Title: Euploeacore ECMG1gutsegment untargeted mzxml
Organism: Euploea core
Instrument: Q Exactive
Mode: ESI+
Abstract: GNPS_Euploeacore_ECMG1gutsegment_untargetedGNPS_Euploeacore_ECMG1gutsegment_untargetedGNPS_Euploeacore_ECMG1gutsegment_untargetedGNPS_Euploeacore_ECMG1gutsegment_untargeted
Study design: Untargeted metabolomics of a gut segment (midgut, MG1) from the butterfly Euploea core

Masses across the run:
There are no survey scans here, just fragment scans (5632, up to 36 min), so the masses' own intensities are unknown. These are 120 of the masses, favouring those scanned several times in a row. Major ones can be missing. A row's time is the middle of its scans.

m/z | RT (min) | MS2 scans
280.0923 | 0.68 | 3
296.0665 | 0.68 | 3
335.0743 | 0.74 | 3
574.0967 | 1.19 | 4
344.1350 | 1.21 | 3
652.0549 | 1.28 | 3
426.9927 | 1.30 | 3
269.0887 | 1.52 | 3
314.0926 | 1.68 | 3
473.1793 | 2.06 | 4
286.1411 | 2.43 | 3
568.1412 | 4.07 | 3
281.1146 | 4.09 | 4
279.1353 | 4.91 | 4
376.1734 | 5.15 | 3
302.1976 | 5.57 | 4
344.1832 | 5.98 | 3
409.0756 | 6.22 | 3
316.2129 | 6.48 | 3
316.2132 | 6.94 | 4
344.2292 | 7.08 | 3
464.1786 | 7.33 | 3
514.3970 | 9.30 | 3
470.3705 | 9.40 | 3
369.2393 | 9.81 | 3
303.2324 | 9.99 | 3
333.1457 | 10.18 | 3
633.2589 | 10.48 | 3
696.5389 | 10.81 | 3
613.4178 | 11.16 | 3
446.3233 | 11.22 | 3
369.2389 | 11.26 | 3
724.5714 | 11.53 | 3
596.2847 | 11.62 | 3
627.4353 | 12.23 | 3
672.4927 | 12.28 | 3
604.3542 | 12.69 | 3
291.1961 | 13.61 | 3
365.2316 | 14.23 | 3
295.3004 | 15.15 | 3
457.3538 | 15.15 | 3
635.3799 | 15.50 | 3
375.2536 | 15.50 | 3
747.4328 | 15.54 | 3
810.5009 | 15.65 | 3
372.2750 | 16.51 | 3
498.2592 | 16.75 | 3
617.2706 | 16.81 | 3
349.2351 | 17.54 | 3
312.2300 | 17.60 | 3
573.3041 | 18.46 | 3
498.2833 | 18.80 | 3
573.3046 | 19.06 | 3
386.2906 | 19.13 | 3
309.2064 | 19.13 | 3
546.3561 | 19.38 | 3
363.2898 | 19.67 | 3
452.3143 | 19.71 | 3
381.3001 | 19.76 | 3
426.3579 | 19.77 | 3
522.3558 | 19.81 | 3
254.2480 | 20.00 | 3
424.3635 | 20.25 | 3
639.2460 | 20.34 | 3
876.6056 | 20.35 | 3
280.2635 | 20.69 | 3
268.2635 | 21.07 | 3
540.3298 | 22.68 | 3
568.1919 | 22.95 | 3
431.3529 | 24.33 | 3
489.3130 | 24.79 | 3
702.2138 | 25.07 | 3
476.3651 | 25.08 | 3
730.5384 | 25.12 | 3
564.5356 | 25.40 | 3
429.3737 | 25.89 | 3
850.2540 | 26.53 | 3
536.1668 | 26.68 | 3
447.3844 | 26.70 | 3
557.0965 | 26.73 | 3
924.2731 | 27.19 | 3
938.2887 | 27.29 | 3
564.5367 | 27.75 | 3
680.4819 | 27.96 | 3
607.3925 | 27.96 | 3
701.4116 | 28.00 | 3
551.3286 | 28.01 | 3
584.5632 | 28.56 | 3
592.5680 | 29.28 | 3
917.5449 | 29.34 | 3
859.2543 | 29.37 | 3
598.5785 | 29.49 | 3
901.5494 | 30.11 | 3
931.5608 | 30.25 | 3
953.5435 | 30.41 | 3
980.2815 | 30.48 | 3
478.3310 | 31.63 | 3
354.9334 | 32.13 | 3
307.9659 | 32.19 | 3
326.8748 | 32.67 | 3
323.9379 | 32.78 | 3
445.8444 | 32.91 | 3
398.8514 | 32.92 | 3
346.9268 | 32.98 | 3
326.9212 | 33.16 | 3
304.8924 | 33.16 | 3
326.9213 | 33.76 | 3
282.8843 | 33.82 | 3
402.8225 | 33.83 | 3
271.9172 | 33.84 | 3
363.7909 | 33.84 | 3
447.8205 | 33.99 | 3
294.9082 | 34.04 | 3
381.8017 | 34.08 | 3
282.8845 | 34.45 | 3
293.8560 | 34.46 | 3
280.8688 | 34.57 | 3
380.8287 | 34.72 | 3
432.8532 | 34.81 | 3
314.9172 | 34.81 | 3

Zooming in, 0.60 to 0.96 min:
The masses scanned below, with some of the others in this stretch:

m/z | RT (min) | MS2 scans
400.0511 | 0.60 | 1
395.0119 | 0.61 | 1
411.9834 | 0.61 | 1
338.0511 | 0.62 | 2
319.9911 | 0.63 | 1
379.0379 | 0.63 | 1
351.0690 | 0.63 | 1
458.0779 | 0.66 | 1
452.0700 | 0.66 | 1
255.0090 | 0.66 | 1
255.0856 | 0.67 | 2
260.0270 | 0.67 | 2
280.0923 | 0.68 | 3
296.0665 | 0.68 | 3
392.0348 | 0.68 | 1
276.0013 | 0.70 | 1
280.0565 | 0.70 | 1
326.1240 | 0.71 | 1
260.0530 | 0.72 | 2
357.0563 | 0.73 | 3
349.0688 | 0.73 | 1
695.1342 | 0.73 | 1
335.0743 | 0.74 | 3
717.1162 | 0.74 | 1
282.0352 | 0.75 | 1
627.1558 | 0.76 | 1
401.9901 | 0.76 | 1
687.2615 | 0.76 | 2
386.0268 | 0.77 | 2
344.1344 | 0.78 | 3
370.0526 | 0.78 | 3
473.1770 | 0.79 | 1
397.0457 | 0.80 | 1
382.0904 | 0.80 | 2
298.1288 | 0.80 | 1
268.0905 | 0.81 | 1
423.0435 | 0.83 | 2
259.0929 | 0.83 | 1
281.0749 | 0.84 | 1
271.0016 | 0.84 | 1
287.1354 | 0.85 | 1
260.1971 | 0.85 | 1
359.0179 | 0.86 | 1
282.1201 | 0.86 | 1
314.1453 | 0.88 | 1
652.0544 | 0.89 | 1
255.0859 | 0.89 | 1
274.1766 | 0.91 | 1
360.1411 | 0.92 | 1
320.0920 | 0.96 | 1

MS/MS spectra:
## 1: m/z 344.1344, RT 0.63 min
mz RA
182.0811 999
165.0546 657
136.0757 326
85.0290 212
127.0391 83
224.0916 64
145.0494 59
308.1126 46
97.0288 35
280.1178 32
Ion C15H22NO8+, likely [M+H]+ of C15H21NO8; structure open. Confidence 0.97. Likely class: Carboxylic acids and derivatives.
Annotated peaks:
  85.0290 C4H5O2+
  127.0391 C6H7O3+
  136.0757 C8H10NO+
  145.0494 C6H9O4+
  165.0546 C9H9O3+
  182.0811 C9H12NO3+
  224.0916 C11H14NO4+
  308.1126 C15H18NO6+ (loss of 2 H2O)
Ranked candidates for C15H21NO8 [M+H]+:
  27% beta-Glucopyranosyl-O-tyrosine, NC(Cc1ccc(OC2OC(CO)C(O)C(O)C2O)cc1)C(=O)O
  24% O=C(O)C(Cc1ccc(O)cc1)NC1OC(CO)C(O)C(O)C1O
  49% not listed

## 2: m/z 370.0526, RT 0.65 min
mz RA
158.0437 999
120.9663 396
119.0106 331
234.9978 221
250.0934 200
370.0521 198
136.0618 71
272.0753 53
adenosine 5'-monophosphate, C10H14N5O7P, [M+Na]+, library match (level 2). SMILES c12ncnc(N)c1ncn2C1OC(COP(=O)(O)O)C(O)C1O. Belongs to Purine nucleotides.
Annotated peaks:
  119.0106 C5H4NaO2+
  136.0618 C5H6N5+ protonated adenine
  158.0437 C5H5N5Na+
  370.0521 C10H14N5NaO7P+ (precursor)

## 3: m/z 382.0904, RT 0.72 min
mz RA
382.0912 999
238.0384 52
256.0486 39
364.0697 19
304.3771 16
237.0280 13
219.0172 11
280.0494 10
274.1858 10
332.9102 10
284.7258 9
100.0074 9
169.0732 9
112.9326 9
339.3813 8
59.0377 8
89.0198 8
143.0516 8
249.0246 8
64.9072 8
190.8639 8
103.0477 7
Appears at about the same time as scan 1, and together they fit one molecule, C15H21NO8, as [M+H]+ there and [M+K]+ here. That would make the ion C15H21KNO8+.

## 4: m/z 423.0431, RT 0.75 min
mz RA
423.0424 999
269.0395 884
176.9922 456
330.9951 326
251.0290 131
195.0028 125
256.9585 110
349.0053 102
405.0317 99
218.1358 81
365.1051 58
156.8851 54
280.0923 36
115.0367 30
Tentatively bis(glycerophospho)glycerol, O=P(O)(OCC(O)CO)OCC(O)COP(=O)(O)OCC(O)CO or a related isomer (C9H22O13P2, [M+Na]+). Confidence 0.51. Likely class: Organic phosphoric acids and derivatives.
Annotated peaks:
  176.9922 C3H7NaO5P+
  195.0028 C3H9NaO6P+
  251.0290 C6H13NaO7P+
  256.9585 C3H8NaO8P2+
  269.0395 C6H15NaO8P+
  330.9951 C6H14NaO10P2+ (loss of C3H8O3)
  349.0053 C6H16NaO11P2+ (loss of C3H6O2)
  405.0317 C9H20NaO12P2+ (loss of H2O)
  423.0424 C9H22NaO13P2+ (precursor)
Ranked candidates for C9H22O13P2 [M+Na]+:
  35% bis(glycerophospho)glycerol, O=P(O)(OCC(O)CO)OCC(O)COP(=O)(O)OCC(O)CO
  20% O=P(O)(OCC(O)CO)OP(=O)(OCC(O)CO)OCC(O)CO
  45% not listed

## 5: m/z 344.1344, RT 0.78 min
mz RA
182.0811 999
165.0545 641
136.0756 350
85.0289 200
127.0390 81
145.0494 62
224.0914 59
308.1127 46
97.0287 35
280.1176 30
The ion is C15H22NO8+. Confidence 1.00.
Annotated peaks:
  85.0289 C4H5O2+
  127.0390 C6H7O3+
  136.0756 C8H10NO+
  145.0494 C6H9O4+
  165.0545 C9H9O3+
  182.0811 C9H12NO3+
  224.0914 C11H14NO4+
  308.1127 C15H18NO6+ (loss of 2 H2O)

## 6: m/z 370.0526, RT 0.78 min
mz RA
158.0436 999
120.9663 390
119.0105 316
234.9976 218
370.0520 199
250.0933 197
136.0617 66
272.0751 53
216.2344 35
Level 2: adenosine 5'-monophosphate | C10H14N5O7P | [M+Na]+ | Nc1ncnc2c1ncn2C1OC(COP(=O)(O)O)C(O)C1O. Class: Purine nucleotides.
Annotated peaks:
  119.0105 C5H4NaO2+
  136.0617 C5H6N5+ protonated adenine
  158.0436 C5H5N5Na+
  370.0520 C10H14N5NaO7P+ (precursor)

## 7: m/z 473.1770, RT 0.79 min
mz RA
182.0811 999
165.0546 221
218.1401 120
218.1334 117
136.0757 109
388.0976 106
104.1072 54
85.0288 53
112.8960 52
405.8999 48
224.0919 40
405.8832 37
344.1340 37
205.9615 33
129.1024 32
Fragments with one fitting formula: 104.1072 C5H14NO+, 85.0288 C4H5O2+.

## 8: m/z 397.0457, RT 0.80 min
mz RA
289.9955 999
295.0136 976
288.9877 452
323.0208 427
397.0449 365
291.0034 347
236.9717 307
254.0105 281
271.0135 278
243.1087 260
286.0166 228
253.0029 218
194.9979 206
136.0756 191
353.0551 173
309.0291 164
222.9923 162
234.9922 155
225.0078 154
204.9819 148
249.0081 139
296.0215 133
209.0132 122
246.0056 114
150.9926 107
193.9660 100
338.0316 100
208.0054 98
Precursor loses CO2 to 353.0551, C6H10O5 to 234.9922.

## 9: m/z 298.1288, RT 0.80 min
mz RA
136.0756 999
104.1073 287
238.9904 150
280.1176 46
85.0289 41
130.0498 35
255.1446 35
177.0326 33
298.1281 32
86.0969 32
Ion C14H20NO6+, likely [M+H]+ of C14H19NO6; structure open. Confidence 0.83.
Annotated peaks:
  85.0289 C4H5O2+
  104.1073 C5H14NO+
  136.0756 C8H10NO+
  280.1176 C14H18NO5+ (loss of H2O)
  298.1281 C14H20NO6+ (precursor)
Ranked candidates for C14H19NO6 [M+H]+:
  13% N-(4-acetylphenyl)-beta-d-galactopyranosylamine, CC(=O)c1ccc(NC2OC(CO)C(O)C(O)C2O)cc1
  87% not listed

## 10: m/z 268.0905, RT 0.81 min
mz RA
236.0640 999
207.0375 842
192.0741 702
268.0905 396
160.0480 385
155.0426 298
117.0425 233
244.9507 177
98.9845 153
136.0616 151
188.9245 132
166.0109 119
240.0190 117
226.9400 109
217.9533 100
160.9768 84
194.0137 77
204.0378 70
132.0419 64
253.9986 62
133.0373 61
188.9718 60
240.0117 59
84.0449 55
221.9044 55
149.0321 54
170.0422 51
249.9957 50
Precursor loses CH4O to 236.0640. Fragments with one fitting formula: 84.0449 C4H6NO+.

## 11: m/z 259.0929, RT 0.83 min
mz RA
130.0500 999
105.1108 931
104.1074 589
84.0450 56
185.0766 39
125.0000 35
Ion formula probably C10H15N2O6+.

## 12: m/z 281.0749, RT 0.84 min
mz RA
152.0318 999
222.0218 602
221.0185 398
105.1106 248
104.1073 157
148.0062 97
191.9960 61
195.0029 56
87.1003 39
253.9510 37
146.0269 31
Ion formula probably C10H14N2NaO6+. This ion alone may not settle the call.

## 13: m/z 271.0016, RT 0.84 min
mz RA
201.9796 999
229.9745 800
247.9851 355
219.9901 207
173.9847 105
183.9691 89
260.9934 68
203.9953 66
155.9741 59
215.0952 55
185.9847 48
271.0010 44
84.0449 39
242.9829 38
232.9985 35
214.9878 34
Likely inorganic or metal-containing ion. Confidence 0.80.

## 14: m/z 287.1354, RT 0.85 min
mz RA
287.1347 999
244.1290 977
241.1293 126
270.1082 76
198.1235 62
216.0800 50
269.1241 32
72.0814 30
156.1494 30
The ion is C11H19N4O5+. Confidence 0.94. Likely class: Carboxylic acids and derivatives.
Annotated peaks:
  198.1235 C9H16N3O2+ (loss of C2H3NO3)
  241.1293 C10H17N4O3+ (loss of CH2O2)
  244.1290 C10H18N3O4+ (loss of HNCO)
  270.1082 C11H16N3O5+ (loss of NH3)
  287.1347 C11H19N4O5+ (precursor)

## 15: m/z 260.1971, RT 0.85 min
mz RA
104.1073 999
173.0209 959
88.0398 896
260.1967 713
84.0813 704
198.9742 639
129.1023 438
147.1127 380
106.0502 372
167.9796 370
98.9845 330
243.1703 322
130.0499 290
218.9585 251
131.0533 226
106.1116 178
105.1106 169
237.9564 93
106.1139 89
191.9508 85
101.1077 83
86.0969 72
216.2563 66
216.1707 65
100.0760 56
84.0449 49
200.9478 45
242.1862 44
Ion formula probably C12H26N3O3+. Confidence 0.83.
Annotated peaks:
  84.0449 C4H6NO+
  84.0813 C5H10N+
  86.0969 C5H12N+
  88.0398 C3H6NO2+
  100.0760 C5H10NO+
  101.1077 C5H13N2+
  104.1073 C5H14NO+
  106.0502 C3H8NO3+
  129.1023 C6H13N2O+
  130.0499 C5H8NO3+
  147.1127 C6H15N2O2+
  216.1707 C10H22N3O2+ (loss of C2H4O)
  242.1862 C12H24N3O2+ (loss of H2O)
  243.1703 C12H23N2O3+ (loss of NH3)
  260.1967 C12H26N3O3+ (precursor)
Ranked candidates for C12H25N3O3 [M+H]+:
  14% H-Lys-Leu-OH, CC(C)CC(NC(=O)C(N)CCCCN)C(=O)O
  4% leucyllysine, CC(C)CC(N)C(=O)NC(CCCCN)C(=O)O
  82% not listed

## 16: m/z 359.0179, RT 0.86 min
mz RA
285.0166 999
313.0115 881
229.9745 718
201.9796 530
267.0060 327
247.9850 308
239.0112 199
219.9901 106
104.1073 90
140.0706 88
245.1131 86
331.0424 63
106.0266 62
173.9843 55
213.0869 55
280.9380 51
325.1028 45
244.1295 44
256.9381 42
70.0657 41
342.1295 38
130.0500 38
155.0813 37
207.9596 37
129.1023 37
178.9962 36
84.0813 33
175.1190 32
Probably not a sample metabolite as such: iron adduct ion, FeC11H15N2O8+. Confidence 0.64.

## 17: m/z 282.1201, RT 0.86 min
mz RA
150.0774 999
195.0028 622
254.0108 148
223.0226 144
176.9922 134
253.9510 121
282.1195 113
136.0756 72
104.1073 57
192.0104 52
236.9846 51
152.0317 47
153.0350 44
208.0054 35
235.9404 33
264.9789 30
Ion formula probably C11H16N5O4+.

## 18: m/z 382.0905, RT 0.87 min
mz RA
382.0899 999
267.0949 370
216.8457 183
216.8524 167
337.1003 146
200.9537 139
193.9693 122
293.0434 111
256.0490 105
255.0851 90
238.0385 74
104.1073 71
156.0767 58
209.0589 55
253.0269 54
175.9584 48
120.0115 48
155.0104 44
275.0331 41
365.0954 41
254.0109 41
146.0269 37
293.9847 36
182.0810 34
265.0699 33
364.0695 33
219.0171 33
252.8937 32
This mass peaks at the same time as that of scan 1, and the two masses fit one molecule, C15H21NO8, as [M+H]+ there and [M+K]+ here. So this ion is probably C15H21KNO8+.
Annotated peaks:
  104.1073 C5H14NO+
  155.0104 C5H8KO3+
  175.9584 C4O8+•
  182.0810 C9H12NO3+
  193.9693 C2H5KNO7+
  209.0589 C14H9O2+
  238.0385 C13H11KO2+•
  253.0269 C13H10KO3+
  256.0490 C13H13KO3+•
  275.0331 C12H12KO5+
  293.0434 C12H14KO6+ (loss of C3H7NO2)
  382.0899 C15H21KNO8+ (precursor)

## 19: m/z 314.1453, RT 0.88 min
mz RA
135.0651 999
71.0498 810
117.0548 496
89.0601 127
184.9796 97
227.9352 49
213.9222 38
Ranked ion formulas (unconfirmed): C11H24NO9+, score 0.68. Assuming C11H24NO9+: peaks explained: 135.0651 C5H11O4+, 117.0548 C5H9O3+, 89.0601 C4H9O2+, 71.0498 C4H7O+.

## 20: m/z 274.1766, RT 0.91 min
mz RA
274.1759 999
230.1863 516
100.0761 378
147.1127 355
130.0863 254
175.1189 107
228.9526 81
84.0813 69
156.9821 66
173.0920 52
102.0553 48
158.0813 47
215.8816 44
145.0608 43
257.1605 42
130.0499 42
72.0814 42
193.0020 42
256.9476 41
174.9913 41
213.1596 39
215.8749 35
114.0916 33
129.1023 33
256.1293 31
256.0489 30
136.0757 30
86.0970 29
The ion is C12H24N3O4+. Confidence 0.96. Likely class: Carboxylic acids and derivatives.
Annotated peaks:
  72.0814 C4H10N+
  84.0813 C5H10N+
  86.0970 C5H12N+
  100.0761 C5H10NO+
  102.0553 C4H8NO2+
  114.0916 C6H12NO+
  129.1023 C6H13N2O+
  130.0499 C5H8NO3+
  130.0863 C6H12NO2+
  136.0757 C8H10NO+
  145.0608 C5H9N2O3+
  147.1127 C6H15N2O2+
  158.0813 C7H12NO3+
  173.0920 C7H13N2O3+
  213.1596 C11H21N2O2+ (loss of CH3NO2)
  230.1863 C11H24N3O2+ (loss of CO2)
  274.1759 C12H24N3O4+ (precursor)

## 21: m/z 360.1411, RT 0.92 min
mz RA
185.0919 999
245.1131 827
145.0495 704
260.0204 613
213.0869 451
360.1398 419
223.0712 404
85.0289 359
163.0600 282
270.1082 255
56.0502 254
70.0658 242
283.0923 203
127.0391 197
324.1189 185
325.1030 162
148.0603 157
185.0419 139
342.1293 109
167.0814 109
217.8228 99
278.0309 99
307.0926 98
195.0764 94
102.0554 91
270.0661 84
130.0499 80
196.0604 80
Ion formula probably C14H22N3O8+. Confidence 0.82.
Annotated peaks:
  56.0502 C3H6N+
  70.0658 C4H8N+
  85.0289 C4H5O2+
  102.0554 C4H8NO2+
  127.0391 C6H7O3+
  130.0499 C5H8NO3+
  145.0495 C6H9O4+
  148.0603 C5H10NO4+
  163.0600 C6H11O5+
  167.0814 C8H11N2O2+
  185.0919 C8H13N2O3+
  195.0764 C9H11N2O3+
  196.0604 C9H10NO4+
  213.0869 C9H13N2O4+
  223.0712 C10H11N2O4+
  245.1131 C10H17N2O5+
  270.1082 C11H16N3O5+ (loss of C3H6O3)
  283.0923 C12H15N2O6+ (loss of C2H7NO2)
  307.0926 C14H15N2O6+ (loss of 2 H2O + NH3)
  324.1189 C14H18N3O6+ (loss of 2 H2O)
  325.1030 C14H17N2O7+ (loss of H2O + NH3)
  342.1293 C14H20N3O7+ (loss of H2O)
  360.1398 C14H22N3O8+ (precursor)
Ranked candidates for C14H21N3O8 [M+H]+:
  15% Pro-Asp-Glu, O=C(O)CCC(NC(=O)C(CC(=O)O)NC(=O)C1CCCN1)C(=O)O
  12% Asp-Pro-Glu, NC(CC(=O)O)C(=O)N1CCCC1C(=O)NC(CCC(=O)O)C(=O)O
  4% COC(=O)CC(NC(=O)C1CCCN1C(=O)C(N)CC(=O)O)C(=O)O (in silico)
  69% not listed

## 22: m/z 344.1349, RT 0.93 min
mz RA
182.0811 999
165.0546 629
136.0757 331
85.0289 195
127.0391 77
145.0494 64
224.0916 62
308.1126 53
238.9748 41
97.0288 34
The ion is C15H22NO8+. Confidence 1.00. Likely class: Carboxylic acids and derivatives.
Annotated peaks:
  85.0289 C4H5O2+
  127.0391 C6H7O3+
  136.0757 C8H10NO+
  145.0494 C6H9O4+
  165.0546 C9H9O3+
  182.0811 C9H12NO3+
  224.0916 C11H14NO4+
  308.1126 C15H18NO6+ (loss of 2 H2O)

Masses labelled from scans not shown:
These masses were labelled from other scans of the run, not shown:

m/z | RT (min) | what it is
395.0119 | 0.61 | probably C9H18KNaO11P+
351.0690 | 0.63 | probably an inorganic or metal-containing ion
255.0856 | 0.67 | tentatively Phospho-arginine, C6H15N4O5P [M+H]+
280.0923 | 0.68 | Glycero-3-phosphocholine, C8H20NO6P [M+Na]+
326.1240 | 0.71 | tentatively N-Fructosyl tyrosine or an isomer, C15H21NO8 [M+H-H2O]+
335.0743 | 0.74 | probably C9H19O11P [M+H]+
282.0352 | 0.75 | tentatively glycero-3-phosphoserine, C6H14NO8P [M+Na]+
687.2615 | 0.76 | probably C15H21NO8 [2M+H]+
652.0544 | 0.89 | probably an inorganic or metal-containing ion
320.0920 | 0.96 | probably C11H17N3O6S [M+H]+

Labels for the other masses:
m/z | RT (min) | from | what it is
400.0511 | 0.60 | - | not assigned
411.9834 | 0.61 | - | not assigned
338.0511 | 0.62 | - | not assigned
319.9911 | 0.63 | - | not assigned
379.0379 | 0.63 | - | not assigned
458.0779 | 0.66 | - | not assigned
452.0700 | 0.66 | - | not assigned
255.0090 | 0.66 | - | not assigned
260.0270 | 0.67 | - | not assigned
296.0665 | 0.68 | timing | probably [M+K]+ of the molecule that gives 280.0923 (Glycero-3-phosphocholine)
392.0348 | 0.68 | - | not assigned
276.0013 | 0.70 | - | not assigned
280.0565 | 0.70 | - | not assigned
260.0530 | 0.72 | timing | probably [M+H]+ of the molecule that gives 282.0352 (tentatively glycero-3-phosphoserine)
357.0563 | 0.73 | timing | probably [M+Na]+ of the molecule that gives 335.0743 (C9H19O11P)
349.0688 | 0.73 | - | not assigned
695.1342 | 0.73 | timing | probably [2M+H]+ of the molecule that gives 370.0526 (putatively adenosine 5'-monophosphate)
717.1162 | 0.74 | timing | probably [2M+Na]+ of the molecule that gives 370.0526 (putatively adenosine 5'-monophosphate)
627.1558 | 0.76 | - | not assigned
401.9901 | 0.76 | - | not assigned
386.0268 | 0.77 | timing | probably [M+K]+ of the molecule that gives 370.0526 (putatively adenosine 5'-monophosphate)
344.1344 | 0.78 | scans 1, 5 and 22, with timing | probably [M+H]+ of the molecule that gives 326.1240 (tentatively N-Fructosyl tyrosine or an isomer)
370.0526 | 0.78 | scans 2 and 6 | putatively adenosine 5'-monophosphate, C10H14N5O7P [M+Na]+
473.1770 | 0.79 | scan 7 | not assigned
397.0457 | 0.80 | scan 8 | not assigned
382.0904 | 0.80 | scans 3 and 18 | probably C15H21NO8 [M+K]+
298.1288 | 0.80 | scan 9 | probably C14H19NO6 [M+H]+
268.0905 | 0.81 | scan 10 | not assigned
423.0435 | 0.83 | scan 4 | tentatively bis(glycerophospho)glycerol or an isomer, C9H22O13P2 [M+Na]+
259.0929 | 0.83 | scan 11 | tentatively C10H15N2O6+
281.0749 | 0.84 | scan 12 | tentatively C10H14N2NaO6+
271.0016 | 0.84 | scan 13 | probably an inorganic or metal-containing ion
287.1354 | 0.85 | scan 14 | C11H19N4O5+
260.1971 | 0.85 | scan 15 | tentatively C12H26N3O3+
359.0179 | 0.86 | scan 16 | probably an iron adduct ion
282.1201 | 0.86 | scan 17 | tentatively C11H16N5O4+
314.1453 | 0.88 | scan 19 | not assigned
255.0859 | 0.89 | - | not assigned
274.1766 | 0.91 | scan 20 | C12H24N3O4+
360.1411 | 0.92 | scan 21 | tentatively C14H22N3O8+

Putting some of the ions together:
- At 0.68 min, 2 masses probably come from one molecule, Glycero-3-phosphocholine (C8H20NO6P): 280.0923 [M+Na]+ and 296.0665 [M+K]+.
- At 0.71 min, 2 masses probably come from one molecule, tentatively N-Fructosyl tyrosine or an isomer (C15H21NO8): 326.1240 [M+H-H2O]+ and 344.1344 [M+H]+.
- At 0.74 min, 2 masses probably come from one molecule, C9H19O11P: 335.0743 [M+H]+ and 357.0563 [M+Na]+.
- At 0.75 min, 2 masses probably come from one molecule, tentatively glycero-3-phosphoserine (C6H14NO8P): 282.0352 [M+Na]+ and 260.0530 [M+H]+.
- At 0.78 min, 4 masses probably come from one molecule, putatively adenosine 5'-monophosphate (C10H14N5O7P): 370.0526 [M+Na]+, 386.0268 [M+K]+, 695.1342 [2M+H]+ and 717.1162 [2M+Na]+.